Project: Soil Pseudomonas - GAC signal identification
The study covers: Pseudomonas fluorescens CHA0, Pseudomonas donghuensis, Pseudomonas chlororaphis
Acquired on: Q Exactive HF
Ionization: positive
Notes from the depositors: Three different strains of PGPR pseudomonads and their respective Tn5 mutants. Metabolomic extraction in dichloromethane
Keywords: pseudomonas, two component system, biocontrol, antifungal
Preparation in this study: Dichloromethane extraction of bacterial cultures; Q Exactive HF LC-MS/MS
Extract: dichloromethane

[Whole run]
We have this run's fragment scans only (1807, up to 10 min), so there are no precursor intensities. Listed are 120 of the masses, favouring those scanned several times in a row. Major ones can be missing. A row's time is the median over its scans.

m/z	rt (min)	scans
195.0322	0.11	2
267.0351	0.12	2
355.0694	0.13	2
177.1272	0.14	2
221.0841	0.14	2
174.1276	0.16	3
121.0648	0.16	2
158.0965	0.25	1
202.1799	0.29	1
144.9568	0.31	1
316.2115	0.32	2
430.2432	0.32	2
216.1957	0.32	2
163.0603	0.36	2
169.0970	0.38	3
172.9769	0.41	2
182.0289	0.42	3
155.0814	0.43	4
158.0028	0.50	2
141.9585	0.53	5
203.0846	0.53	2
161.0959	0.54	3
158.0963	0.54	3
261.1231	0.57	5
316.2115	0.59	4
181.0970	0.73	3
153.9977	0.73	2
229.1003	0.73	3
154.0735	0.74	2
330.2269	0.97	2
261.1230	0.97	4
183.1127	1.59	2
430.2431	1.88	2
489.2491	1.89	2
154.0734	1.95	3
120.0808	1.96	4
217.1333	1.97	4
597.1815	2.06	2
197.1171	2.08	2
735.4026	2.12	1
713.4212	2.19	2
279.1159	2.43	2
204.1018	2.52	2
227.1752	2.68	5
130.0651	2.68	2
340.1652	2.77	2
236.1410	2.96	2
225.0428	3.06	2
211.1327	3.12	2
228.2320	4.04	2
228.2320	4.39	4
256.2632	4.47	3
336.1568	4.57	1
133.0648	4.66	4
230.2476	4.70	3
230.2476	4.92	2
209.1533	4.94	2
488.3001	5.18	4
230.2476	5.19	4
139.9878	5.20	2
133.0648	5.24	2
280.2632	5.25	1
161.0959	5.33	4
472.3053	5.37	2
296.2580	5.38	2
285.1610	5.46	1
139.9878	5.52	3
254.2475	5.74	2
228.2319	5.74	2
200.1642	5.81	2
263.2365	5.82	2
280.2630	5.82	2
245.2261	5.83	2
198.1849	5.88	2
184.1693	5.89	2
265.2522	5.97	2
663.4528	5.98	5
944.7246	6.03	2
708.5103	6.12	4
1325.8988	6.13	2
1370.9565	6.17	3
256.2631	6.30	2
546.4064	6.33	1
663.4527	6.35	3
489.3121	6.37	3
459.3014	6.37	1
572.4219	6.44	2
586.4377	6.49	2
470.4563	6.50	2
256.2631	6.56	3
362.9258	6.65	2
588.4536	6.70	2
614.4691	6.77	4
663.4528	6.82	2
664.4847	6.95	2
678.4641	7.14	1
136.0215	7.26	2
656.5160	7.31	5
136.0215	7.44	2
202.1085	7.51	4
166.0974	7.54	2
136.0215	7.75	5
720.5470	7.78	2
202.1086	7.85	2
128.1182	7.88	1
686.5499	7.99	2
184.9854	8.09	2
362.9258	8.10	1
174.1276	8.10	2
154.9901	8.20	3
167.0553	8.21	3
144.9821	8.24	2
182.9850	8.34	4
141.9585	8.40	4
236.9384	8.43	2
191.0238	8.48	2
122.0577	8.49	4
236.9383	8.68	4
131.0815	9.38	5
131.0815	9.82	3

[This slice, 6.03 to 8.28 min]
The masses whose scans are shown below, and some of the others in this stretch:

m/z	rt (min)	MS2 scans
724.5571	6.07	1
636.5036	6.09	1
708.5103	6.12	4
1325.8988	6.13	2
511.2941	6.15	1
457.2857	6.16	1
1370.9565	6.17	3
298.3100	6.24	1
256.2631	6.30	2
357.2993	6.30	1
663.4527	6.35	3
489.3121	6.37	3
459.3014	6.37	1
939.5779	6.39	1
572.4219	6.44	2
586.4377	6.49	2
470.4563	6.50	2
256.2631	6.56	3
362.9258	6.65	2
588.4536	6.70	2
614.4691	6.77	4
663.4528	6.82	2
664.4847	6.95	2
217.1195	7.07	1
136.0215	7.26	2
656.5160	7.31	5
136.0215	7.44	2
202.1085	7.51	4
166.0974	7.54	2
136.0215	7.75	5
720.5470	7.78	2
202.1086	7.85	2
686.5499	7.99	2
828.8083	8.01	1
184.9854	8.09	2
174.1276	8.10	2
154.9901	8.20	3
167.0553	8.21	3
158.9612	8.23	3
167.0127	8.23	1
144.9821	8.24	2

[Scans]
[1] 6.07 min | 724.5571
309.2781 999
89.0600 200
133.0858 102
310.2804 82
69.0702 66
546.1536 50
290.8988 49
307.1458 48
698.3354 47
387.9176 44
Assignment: Ion C38H78NO11+, likely [M+NH4]+ of C38H74O11; structure open.
Chance of each structure for C38H74O11 [M+NH4]+: CCCCCCCCC=CCCCCCCCC(=O)OCCOCCOCCOCCOCCOCCOCCOCCOCCOCC (in silico): 0.18; not listed: 0.82
Peak assignments: 69.0702 = C5H9+; 309.2781 = C20H37O2+

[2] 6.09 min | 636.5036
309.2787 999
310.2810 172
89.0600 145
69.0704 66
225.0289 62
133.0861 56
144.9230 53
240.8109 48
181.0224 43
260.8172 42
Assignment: Ion C34H70NO9+, likely [M+NH4]+ of C34H66O9; structure open.
Chance of each structure for C34H66O9 [M+NH4]+: CCCCCCCCC=CCCCCCCCC(=O)OCCOCCOCCOCCOCCOCCOCCOCC (in silico): 0.20; not listed: 0.80
Peak assignments: 69.0704 = C5H9+; 309.2787 = C20H37O2+

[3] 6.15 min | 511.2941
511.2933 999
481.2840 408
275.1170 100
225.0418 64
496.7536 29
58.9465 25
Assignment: Ion C29H45NaO4P+, likely [M+Na]+ of C29H45O4P; structure open. Another ion of the same compound would help confirm this.
Peak assignments: 481.2840 = C28H43NaO3P+ loss of CH2O; 511.2933 = C29H45NaO4P+ (precursor)

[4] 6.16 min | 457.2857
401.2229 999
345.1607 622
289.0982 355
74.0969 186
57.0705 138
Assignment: Ion formula probably C28H42O3P+.

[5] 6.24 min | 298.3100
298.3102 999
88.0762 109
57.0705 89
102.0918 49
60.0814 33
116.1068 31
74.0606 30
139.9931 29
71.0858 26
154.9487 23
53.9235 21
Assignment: Ion C19H40NO+, likely [M+H]+ of C19H39NO; structure open. Class: Fatty Acyls.
Chance of each structure for C19H39NO [M+H]+: Hexadecanoic acid propylamide, CCCCCCCCCCCCCCCC(=O)NCCC: 0.34; N-heptyldodecanamide, CCCCCCCCCCCC(=O)NCCCCCCC: 0.03; not listed: 0.63
Peak assignments: 57.0705 = C4H9+; 60.0814 = C3H10N+; 71.0858 = C5H11+; 74.0606 = C3H8NO+; 88.0762 = C4H10NO+; 102.0918 = C5H12NO+; 116.1068 = C6H14NO+; 298.3102 = C19H40NO+ (precursor)

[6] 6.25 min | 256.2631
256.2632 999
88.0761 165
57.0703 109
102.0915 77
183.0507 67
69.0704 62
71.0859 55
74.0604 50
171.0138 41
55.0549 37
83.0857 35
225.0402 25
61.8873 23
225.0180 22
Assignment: [M+H]+ of C16H33NO; a weak lead is Palmitamide, CCCCCCCCCCCCCCCC(N)=O or something close to it. Class: Fatty Acyls.
Peak assignments: 55.0549 = C4H7+; 57.0703 = C4H9+; 69.0704 = C5H9+; 71.0859 = C5H11+; 74.0604 = C3H8NO+; 83.0857 = C6H11+; 88.0761 = C4H10NO+; 102.0915 = C5H12NO+; 256.2632 = C16H34NO+ (precursor)

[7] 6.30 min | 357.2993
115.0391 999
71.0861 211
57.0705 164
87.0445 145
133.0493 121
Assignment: Ion C21H41O4+, likely [M+H]+ of C21H40O4; structure open. Class: Fatty Acyls.
Chance of each structure for C21H40O4 [M+H]+: bis(2-ethylhexyl) pentanedioate, CCCCC(CC)COC(=O)CCCC(=O)OCC(CC)CCCC: 0.14; bis(2-ethylhexyl) 2-methylbutanedioate, CCCCC(CC)COC(=O)CC(C)C(=O)OCC(CC)CCCC: 0.03; not listed: 0.83
Peak assignments: 57.0705 = C4H9+; 71.0861 = C5H11+; 87.0445 = C4H7O2+; 115.0391 = C5H7O3+; 133.0493 = C5H9O4+

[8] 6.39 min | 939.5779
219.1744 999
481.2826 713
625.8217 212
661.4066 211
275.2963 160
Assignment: Ion C56H86NaO6P2+, likely [2M+Na]+ of C28H43O3P; structure open. Class: Benzene and substituted derivatives. Another ion of the same compound would help confirm this.
Peak assignments: 219.1744 = C15H23O+; 481.2826 = C21H48NaO6P2+

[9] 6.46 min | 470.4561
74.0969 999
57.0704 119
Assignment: Ion formula probably C29H60NO3+.
Peak assignments: 57.0704 = C4H9+; 74.0969 = C4H12N+

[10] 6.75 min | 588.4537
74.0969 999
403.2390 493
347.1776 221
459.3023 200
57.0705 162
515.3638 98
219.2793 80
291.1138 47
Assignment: Low-mass fragments fit 74.0969 C4H12N+. Candidate ion formulas, none certain: C36H63NO3P+ 0.16. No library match.

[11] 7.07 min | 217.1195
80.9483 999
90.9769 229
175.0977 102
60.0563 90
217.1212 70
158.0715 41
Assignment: Ion formula probably C10H13N6+. This spectrum alone may not be enough to confirm it. Some main peaks are unassigned, so the spectrum may be mixed.

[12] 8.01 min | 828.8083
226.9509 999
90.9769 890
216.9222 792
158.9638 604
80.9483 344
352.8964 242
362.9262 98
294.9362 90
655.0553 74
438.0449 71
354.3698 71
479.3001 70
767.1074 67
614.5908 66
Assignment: Reads as salt cluster ion (C11H11O22ClNa13+).

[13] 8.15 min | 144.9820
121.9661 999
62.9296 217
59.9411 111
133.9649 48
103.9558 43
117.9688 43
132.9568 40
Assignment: Reads as inorganic or metal-containing ion.

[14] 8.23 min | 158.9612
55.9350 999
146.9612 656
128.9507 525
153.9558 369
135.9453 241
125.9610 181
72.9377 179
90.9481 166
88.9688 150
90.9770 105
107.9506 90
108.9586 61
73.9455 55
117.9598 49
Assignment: Reads as inorganic or metal-containing ion.

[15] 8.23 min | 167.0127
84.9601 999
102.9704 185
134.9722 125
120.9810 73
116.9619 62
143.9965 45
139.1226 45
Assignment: Reads as inorganic or metal-containing ion.

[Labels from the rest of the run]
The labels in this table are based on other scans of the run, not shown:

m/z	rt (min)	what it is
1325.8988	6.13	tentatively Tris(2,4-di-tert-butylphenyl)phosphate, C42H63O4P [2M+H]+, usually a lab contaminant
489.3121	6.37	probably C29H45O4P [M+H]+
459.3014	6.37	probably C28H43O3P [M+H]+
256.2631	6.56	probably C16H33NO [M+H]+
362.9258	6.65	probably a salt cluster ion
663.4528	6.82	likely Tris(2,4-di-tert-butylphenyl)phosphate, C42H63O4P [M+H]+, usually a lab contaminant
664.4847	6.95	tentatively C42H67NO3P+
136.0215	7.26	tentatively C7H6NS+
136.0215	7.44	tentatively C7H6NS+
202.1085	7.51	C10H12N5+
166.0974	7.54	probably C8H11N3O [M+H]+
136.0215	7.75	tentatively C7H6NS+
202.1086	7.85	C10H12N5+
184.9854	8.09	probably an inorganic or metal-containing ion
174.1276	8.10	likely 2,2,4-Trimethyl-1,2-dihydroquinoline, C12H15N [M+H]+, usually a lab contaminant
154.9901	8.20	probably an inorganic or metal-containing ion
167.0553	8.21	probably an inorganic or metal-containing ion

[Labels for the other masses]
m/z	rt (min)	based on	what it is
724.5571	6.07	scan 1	probably C38H74O11 [M+NH4]+
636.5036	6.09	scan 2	probably C34H66O9 [M+NH4]+
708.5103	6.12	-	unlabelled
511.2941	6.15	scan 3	probably C29H45O4P [M+Na]+
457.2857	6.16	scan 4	tentatively C28H42O3P+
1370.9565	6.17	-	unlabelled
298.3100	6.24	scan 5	probably C19H39NO [M+H]+
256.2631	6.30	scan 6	tentatively Palmitamide or an isomer, C16H33NO [M+H]+, usually a lab contaminant
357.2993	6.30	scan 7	probably C21H40O4 [M+H]+
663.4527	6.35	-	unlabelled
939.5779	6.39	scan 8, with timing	probably [2M+Na]+ of the molecule that gives 459.3014 (C28H43O3P)
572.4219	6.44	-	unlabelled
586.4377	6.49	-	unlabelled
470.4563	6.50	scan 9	tentatively C29H60NO3+
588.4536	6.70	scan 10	unlabelled
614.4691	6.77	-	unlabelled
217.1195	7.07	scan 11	tentatively C10H13N6+ (the spectrum may be mixed)
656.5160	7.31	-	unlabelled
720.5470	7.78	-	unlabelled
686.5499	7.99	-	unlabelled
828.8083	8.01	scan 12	probably a salt cluster ion
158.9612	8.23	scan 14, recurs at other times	probably an inorganic or metal-containing ion (perhaps background, or a peak's tail)
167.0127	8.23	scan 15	probably an inorganic or metal-containing ion
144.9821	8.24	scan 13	probably an inorganic or metal-containing ion

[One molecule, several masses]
- At 6.37 min, 2 masses probably come from one molecule, C28H43O3P: 459.3014 [M+H]+ and 939.5779 [2M+Na]+.